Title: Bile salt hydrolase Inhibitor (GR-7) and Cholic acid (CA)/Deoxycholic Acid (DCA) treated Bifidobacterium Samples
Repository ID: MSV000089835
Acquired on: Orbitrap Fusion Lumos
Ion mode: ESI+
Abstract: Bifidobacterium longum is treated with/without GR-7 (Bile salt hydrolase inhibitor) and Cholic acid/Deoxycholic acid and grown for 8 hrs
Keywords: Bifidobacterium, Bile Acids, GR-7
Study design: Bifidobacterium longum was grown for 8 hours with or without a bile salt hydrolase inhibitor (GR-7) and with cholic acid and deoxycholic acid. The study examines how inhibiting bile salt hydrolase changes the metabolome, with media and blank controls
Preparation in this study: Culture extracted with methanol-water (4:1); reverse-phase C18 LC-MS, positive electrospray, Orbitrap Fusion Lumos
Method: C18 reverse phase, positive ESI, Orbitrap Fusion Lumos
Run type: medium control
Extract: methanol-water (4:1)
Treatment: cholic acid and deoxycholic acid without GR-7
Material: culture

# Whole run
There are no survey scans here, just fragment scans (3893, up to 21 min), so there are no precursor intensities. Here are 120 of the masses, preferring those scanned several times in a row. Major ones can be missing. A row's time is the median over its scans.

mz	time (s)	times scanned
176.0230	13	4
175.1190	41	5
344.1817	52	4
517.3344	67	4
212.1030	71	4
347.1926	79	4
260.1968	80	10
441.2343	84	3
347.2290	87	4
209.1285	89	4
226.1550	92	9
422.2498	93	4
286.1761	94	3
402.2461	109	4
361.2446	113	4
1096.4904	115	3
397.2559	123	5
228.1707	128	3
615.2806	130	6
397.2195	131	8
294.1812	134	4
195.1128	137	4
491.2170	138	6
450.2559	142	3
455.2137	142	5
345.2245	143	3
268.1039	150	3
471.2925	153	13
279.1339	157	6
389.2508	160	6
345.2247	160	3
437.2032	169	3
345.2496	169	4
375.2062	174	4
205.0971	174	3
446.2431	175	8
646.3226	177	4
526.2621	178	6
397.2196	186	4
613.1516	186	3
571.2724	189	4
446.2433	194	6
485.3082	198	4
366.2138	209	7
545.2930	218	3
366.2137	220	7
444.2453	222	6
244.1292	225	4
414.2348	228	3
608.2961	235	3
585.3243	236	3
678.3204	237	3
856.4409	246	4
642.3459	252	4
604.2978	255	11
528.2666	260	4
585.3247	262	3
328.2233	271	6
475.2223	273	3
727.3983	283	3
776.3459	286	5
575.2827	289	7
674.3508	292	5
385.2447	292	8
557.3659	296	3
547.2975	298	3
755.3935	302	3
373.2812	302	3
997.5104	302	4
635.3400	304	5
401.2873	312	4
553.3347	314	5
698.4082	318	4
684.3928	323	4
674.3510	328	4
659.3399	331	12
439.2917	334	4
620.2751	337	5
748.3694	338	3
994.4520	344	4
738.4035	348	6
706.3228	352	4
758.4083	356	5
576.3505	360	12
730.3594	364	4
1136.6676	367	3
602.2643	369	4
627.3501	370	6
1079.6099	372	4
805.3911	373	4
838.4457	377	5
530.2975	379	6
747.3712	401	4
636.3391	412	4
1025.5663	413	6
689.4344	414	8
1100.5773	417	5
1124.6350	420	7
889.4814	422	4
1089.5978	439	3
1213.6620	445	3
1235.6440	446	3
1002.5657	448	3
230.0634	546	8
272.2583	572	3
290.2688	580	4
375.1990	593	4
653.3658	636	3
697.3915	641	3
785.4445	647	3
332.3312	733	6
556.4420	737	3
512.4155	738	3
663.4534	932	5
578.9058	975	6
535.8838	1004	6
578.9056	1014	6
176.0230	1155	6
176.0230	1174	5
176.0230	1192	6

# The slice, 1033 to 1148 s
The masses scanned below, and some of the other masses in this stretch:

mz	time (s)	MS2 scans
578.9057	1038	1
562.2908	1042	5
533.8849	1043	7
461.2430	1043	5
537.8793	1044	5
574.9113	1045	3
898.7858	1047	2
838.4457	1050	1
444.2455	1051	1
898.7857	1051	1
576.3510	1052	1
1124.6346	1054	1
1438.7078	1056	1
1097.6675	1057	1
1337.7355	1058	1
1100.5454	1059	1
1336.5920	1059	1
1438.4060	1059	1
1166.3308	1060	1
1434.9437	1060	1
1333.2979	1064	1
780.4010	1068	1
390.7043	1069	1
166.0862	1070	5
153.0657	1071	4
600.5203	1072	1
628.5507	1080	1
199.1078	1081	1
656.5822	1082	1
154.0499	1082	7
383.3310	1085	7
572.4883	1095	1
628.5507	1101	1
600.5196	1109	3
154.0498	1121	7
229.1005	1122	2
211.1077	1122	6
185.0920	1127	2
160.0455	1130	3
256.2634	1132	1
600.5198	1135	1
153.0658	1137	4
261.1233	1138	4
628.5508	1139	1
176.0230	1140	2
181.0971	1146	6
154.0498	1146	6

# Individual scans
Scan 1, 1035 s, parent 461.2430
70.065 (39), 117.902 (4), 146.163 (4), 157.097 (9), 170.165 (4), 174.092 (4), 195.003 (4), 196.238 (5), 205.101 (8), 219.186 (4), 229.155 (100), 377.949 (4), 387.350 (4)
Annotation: Assigned ions: 229.155 C11H21N2O3+, 70.065 C4H8N+. Likely formula C20H36N4O6S ([M+H]+, ion C20H37N4O6S+). Likely class: Carboxylic acids and derivatives.
Structure candidates for C20H36N4O6S [M+H]+, most likely first:
CSCCC(NC(=O)C(N)C(C)O)C(=O)N1CCCC1C(=O)NC(CC(C)C)C(=O)O (in silico): 0.06
CCC(C)C(NC(=O)C1CCCN1C(=O)C(CCSC)NC(=O)C(N)C(C)O)C(=O)O (in silico): 0.05
something else: 0.89

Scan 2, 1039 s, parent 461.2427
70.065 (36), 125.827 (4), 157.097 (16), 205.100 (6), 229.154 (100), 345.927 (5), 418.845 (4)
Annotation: Fragments: 229.154 C11H21N2O3+, 70.065 C4H8N+. Likely formula C20H36N4O6S ([M+H]+, ion C20H37N4O6S+). Likely class: Carboxylic acids and derivatives.
Structure candidates for C20H36N4O6S [M+H]+, most likely first:
CSCCC(NC(=O)C(N)C(C)O)C(=O)N1CCCC1C(=O)NC(CC(C)C)C(=O)O (in silico): 0.06
CCC(C)C(NC(=O)C1CCCN1C(=O)C(CCSC)NC(=O)C(N)C(C)O)C(=O)O (in silico): 0.05
something else: 0.89

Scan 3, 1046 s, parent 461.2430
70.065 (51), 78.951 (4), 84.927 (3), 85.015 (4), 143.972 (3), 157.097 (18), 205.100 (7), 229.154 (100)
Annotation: Fragments: 229.154 C11H21N2O3+, 70.065 C4H8N+. Ion formula C20H37N4O6S+; adduct and structure open. Likely class: Carboxylic acids and derivatives.

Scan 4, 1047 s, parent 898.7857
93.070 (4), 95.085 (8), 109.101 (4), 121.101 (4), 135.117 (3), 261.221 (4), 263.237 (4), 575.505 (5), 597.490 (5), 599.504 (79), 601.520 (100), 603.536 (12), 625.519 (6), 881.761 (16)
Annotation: Level 3: TG 54:5 | C57H100O6 | [M+NH4]+.

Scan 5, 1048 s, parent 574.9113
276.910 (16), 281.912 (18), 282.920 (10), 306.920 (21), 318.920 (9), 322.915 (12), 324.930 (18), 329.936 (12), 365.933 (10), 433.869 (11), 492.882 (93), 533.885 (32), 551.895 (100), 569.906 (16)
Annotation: Reads as inorganic or metal-containing ion.

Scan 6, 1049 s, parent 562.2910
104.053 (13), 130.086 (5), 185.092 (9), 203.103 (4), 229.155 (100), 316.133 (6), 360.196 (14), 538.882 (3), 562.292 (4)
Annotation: Likely formula C24H43N5O8S ([M+H]+, ion C24H44N5O8S+). This scan alone may not settle the call.

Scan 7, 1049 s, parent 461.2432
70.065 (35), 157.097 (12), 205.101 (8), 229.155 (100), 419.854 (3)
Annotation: Assigned product ions: 229.155 C11H21N2O3+, 157.097 C7H13N2O2+, 70.065 C4H8N+. Likely formula C20H36N4O6S ([M+H]+, ion C20H37N4O6S+). Likely class: Carboxylic acids and derivatives.
Structure candidates for C20H36N4O6S [M+H]+, most likely first:
CSCCC(NC(=O)C(N)C(C)O)C(=O)N1CCCC1C(=O)NC(CC(C)C)C(=O)O (in silico): 0.06
CCC(C)C(NC(=O)C1CCCN1C(=O)C(CCSC)NC(=O)C(N)C(C)O)C(=O)O (in silico): 0.05
something else: 0.89

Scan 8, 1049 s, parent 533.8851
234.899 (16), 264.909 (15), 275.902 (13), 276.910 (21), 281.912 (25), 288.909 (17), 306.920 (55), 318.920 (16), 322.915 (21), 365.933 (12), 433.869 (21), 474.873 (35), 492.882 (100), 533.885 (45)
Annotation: Reads as inorganic or metal-containing ion.

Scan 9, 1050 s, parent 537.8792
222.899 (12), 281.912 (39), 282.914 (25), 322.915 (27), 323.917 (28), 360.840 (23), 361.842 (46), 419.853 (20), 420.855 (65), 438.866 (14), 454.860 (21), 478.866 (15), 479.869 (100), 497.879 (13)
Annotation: Reads as inorganic or metal-containing ion.

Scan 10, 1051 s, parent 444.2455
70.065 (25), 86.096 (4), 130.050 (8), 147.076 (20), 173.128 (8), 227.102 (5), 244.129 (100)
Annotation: Peaks explained: 244.129 C10H18N3O4+, 227.102 C10H15N2O4+, 173.128 C8H17N2O2+, 147.076 C5H11N2O3+, 130.050 C5H8NO3+, 70.065 C4H8N+. Likely formula C19H33N5O7 ([M+H]+, ion C19H34N5O7+).

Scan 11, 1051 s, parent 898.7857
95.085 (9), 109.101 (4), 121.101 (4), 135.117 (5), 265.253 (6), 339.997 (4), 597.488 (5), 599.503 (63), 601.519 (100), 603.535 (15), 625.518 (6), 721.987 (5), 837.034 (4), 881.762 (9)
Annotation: Lipid: TG 54:5 (C57H100O6, [M+NH4]+).

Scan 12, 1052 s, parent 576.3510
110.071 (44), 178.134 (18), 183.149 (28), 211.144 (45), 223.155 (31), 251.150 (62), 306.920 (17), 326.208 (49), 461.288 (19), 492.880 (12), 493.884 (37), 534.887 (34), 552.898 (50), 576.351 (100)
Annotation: Fragment formulas: 251.150 C12H19N4O2+, 211.144 C11H19N2O2+. Best ion formula, uncertain: C28H46N7O6+.
Structure candidates for C28H45N7O6 [M+H]+, most likely first:
CC(C)CC(N)C(=O)NC(Cc1cnc[nH]1)C(=O)N1CCCC1C(=O)NC(CC(C)C)C(=O)N1CCCC1C(=O)O (in silico): 0.08
CC(C)CC(NC(=O)C1CCCN1C(=O)C(CC(C)C)NC(=O)C(N)Cc1cnc[nH]1)C(=O)N1CCCC1C(=O)O: 0.06
something else: 0.86

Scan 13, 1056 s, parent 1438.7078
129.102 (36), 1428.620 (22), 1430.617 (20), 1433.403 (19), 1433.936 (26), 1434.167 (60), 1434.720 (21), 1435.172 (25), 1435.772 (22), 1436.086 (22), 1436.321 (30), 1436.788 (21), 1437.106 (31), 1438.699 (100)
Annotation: Fragments with one fitting formula: 129.102 C6H13N2O+.

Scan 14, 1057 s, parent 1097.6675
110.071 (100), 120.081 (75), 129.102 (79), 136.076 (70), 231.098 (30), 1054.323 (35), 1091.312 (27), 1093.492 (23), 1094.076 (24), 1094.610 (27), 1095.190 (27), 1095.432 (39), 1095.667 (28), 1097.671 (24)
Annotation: Fragments with one fitting formula: 136.076 C8H10NO+, 129.102 C6H13N2O+, 120.081 C8H10N+, 110.071 C5H8N3+.

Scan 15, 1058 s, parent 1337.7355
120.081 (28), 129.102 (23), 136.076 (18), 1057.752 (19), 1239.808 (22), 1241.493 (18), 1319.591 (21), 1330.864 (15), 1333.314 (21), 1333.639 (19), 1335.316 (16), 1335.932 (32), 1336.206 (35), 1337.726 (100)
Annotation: Fragments with one fitting formula: 136.076 C8H10NO+, 129.102 C6H13N2O+, 120.081 C8H10N+.

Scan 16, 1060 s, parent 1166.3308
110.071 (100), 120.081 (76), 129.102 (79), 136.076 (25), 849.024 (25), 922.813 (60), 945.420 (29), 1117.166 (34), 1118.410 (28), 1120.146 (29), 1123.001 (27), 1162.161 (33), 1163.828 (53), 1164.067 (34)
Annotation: Fragments with one fitting formula: 136.076 C8H10NO+, 129.102 C6H13N2O+, 120.081 C8H10N+, 110.071 C5H8N3+.

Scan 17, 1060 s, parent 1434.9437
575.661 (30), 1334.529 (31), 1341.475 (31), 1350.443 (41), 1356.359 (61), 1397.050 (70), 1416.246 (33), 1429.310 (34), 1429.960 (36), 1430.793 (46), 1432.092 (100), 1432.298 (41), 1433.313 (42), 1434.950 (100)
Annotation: No confident match or formula.

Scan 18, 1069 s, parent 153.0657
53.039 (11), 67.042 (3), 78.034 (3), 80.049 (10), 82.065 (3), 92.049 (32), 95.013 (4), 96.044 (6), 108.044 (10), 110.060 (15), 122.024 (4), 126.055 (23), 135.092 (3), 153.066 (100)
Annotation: Assigned ions: 126.055 C6H8NO2+, 110.060 C6H8NO+, 108.044 C6H6NO+, 92.049 C6H6N+, 80.049 C5H6N+, 53.039 C4H5+. N1-Methyl-2-pyridone-5-carboxamide, Cn1cc(C(N)=O)ccc1=O or a close isomer (C7H8N2O2, [M+H]+). Likely class: Pyridines and derivatives.
Structure candidates for C7H8N2O2 [M+H]+, most likely first:
N1-Methyl-2-pyridone-5-carboxamide, Cn1cc(C(N)=O)ccc1=O: 0.48
something else: 0.52

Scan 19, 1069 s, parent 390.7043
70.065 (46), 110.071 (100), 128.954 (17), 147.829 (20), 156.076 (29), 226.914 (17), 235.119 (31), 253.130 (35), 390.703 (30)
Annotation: Fragments with one fitting formula: 156.076 C6H10N3O2+, 110.071 C5H8N3+, 70.065 C4H8N+.

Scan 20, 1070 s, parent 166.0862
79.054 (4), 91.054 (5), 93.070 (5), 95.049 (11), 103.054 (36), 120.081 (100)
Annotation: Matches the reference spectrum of Phenylalanine. Formula C9H11NO2, ion [M+H]+, structure NC(Cc1ccccc1)C(=O)O. (Organic acids and derivatives / Carboxylic acids and derivatives)

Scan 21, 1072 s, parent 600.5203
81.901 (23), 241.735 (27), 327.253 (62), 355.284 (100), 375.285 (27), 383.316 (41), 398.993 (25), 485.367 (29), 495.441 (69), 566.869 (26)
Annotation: Fragment formulas: 495.441 C31H59O4+, 355.284 C21H39O4+. Best ion formula, uncertain: C35H70NO6+.

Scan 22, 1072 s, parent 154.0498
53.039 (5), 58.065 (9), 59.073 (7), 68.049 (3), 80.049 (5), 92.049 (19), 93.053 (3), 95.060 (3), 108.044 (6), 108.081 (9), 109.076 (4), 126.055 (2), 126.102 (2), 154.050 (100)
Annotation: Assigned product ions: 108.044 C6H6NO+, 92.049 C6H6N+, 80.049 C5H6N+. Likely formula C7H7NO3 ([M+H]+, ion C7H8NO3+).

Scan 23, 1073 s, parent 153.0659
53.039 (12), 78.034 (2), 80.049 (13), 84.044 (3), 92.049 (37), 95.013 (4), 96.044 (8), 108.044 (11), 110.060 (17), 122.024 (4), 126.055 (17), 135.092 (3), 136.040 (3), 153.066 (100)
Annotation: Fragment formulas: 126.055 C6H8NO2+, 110.060 C6H8NO+, 92.049 C6H6N+, 80.049 C5H6N+. N1-Methyl-2-pyridone-5-carboxamide, Cn1cc(C(N)=O)ccc1=O or a close isomer (C7H8N2O2, [M+H]+). Likely class: Pyridines and derivatives.
Structure candidates for C7H8N2O2 [M+H]+, most likely first:
N1-Methyl-2-pyridone-5-carboxamide, Cn1cc(C(N)=O)ccc1=O: 0.48
something else: 0.52

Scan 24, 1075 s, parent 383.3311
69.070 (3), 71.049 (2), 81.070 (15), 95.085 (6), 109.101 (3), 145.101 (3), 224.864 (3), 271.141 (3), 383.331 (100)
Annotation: Ion formula C27H43O+; adduct and structure open. Likely class: Steroids and steroid derivatives.

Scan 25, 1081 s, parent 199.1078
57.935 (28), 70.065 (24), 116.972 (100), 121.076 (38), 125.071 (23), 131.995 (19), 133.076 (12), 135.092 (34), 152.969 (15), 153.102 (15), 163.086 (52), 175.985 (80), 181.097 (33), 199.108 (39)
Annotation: Fragment formulas: 181.097 C9H13N2O2+, 163.086 C9H11N2O+, 135.092 C8H11N2+, 125.071 C6H9N2O+, 121.076 C7H9N2+, 70.065 C4H8N+. Best ion formula, uncertain: C9H15N2O3+.

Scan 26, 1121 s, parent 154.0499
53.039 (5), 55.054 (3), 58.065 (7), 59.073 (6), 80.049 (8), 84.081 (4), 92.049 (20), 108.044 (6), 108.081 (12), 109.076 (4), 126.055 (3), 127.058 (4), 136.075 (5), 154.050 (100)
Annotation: Peaks explained: 108.044 C6H6NO+, 92.049 C6H6N+, 80.049 C5H6N+. Likely formula C7H7NO3 ([M+H]+, ion C7H8NO3+).

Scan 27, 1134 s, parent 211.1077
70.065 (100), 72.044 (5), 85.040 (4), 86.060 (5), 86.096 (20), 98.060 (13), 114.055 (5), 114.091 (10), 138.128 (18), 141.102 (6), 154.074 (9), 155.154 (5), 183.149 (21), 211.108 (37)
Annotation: Fragment formulas: 114.091 C6H12NO+, 98.060 C5H8NO+, 86.096 C5H12N+, 70.065 C4H8N+. Likely formula C10H14N2O3 ([M+H]+, ion C10H15N2O3+). Likely class: Carboxylic acids and derivatives.
Structure candidates for C10H14N2O3 [M+H]+, most likely first:
Cyclic-Pro-hyp, O=C1C2CC(O)CN2C(=O)C2CCCN12: 0.30
something else: 0.70

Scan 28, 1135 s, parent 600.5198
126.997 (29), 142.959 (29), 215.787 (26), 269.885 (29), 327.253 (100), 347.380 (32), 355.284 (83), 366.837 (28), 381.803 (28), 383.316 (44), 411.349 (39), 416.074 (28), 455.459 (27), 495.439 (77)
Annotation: Assigned product ions: 495.439 C31H59O4+, 383.316 C23H43O4+, 355.284 C21H39O4+, 327.253 C19H35O4+. Likely formula C35H66O6 ([M+NH4]+, ion C35H70NO6+). Likely class: Glycerolipids.

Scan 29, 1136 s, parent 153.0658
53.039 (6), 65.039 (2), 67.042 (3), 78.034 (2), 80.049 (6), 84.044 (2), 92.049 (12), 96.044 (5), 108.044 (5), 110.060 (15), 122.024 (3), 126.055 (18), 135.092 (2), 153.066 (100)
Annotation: Assigned ions: 126.055 C6H8NO2+, 110.060 C6H8NO+. N1-Methyl-2-pyridone-5-carboxamide, Cn1cc(C(N)=O)ccc1=O or a close isomer (C7H8N2O2, [M+H]+). Likely class: Pyridines and derivatives.
Structure candidates for C7H8N2O2 [M+H]+, most likely first:
N1-Methyl-2-pyridone-5-carboxamide, Cn1cc(C(N)=O)ccc1=O: 0.48
something else: 0.52

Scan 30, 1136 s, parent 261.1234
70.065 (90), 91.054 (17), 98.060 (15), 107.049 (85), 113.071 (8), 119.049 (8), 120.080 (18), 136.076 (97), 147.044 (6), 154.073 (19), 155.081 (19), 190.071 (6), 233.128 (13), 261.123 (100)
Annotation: Fragments: 136.076 C8H10NO+, 70.065 C4H8N+. C14H16N2O3, seen as [M+H]+. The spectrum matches cyclo(tyrosyl-prolyl), O=C1C(Cc2ccc(O)cc2)N=C(O)C2CCCN12 (MSI level 2). (Organic acids and derivatives > Carboxylic acids and derivatives)

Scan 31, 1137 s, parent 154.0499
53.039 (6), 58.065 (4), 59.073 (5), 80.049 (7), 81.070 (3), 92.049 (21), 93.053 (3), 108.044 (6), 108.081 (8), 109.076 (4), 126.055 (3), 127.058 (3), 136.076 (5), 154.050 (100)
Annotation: Fragments: 126.055 C6H8NO2+, 108.044 C6H6NO+, 92.049 C6H6N+, 80.049 C5H6N+, 53.039 C4H5+. Likely formula C7H7NO3 ([M+H]+, ion C7H8NO3+).

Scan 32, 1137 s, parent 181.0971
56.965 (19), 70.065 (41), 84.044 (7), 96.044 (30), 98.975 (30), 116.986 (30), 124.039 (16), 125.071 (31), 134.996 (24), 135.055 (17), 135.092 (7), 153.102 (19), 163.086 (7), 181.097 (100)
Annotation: Ion formula C9H13N2O2+; adduct and structure open. This scan alone may not settle the call.

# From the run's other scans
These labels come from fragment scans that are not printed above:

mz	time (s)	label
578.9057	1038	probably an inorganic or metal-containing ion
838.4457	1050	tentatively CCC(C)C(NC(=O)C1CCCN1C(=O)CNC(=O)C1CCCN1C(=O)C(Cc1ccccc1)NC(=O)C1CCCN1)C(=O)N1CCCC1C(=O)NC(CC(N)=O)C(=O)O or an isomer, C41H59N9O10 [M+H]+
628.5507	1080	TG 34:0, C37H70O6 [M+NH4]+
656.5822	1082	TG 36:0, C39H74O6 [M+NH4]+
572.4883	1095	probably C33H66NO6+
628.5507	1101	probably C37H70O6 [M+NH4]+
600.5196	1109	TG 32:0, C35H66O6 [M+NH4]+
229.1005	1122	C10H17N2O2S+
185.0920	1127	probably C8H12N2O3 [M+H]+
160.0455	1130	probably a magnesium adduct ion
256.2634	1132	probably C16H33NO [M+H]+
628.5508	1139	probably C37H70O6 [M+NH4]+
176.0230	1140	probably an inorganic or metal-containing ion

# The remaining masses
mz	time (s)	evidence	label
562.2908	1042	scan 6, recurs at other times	probably C24H43N5O8S [M+H]+ (perhaps background, or a peak's tail)
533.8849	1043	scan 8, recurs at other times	probably an inorganic or metal-containing ion (perhaps background, or a peak's tail)
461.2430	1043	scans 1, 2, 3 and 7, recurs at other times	probably C20H36N4O6S [M+H]+ (perhaps background, or a peak's tail)
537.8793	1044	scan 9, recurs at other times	probably an inorganic or metal-containing ion (perhaps background, or a peak's tail)
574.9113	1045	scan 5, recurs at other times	probably an inorganic or metal-containing ion (perhaps background, or a peak's tail)
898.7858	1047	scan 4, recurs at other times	TG 54:5, C57H100O6 [M+NH4]+ (perhaps background, or a peak's tail)
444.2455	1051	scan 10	probably C19H33N5O7 [M+H]+
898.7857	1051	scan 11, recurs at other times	TG 54:5, C57H100O6 [M+NH4]+ (perhaps background, or a peak's tail)
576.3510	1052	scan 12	tentatively C28H46N7O6+
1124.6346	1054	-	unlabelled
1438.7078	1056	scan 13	unlabelled
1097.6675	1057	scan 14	unlabelled
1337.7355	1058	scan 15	unlabelled
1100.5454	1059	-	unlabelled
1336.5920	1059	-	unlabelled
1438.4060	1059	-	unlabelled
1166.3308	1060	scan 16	unlabelled
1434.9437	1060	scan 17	unlabelled
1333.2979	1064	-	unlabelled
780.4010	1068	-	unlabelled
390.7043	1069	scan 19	unlabelled
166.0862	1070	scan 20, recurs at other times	putatively Phenylalanine, C9H11NO2 [M+H]+ (perhaps background, or a peak's tail)
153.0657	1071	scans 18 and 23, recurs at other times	N1-Methyl-2-pyridone-5-carboxamide or an isomer, C7H8N2O2 [M+H]+ (perhaps background, or a peak's tail)
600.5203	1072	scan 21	tentatively C35H70NO6+
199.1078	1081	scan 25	tentatively C9H15N2O3+
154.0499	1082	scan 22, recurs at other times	probably C7H7NO3 [M+H]+ (perhaps background, or a peak's tail)
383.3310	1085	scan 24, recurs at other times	C27H43O+ (perhaps background, or a peak's tail)
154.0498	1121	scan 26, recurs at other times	probably C7H7NO3 [M+H]+ (perhaps background, or a peak's tail)
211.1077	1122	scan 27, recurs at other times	probably C10H14N2O3 [M+H]+ (perhaps background, or a peak's tail)
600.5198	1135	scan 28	probably C35H66O6 [M+NH4]+
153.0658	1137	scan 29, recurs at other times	N1-Methyl-2-pyridone-5-carboxamide or an isomer, C7H8N2O2 [M+H]+ (perhaps background, or a peak's tail)
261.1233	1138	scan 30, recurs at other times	putatively cyclo(tyrosyl-prolyl), C14H16N2O3 [M+H]+ (perhaps background, or a peak's tail)
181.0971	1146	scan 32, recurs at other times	probably C9H13N2O2+ (perhaps background, or a peak's tail)
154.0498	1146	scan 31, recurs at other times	probably C7H7NO3 [M+H]+ (perhaps background, or a peak's tail)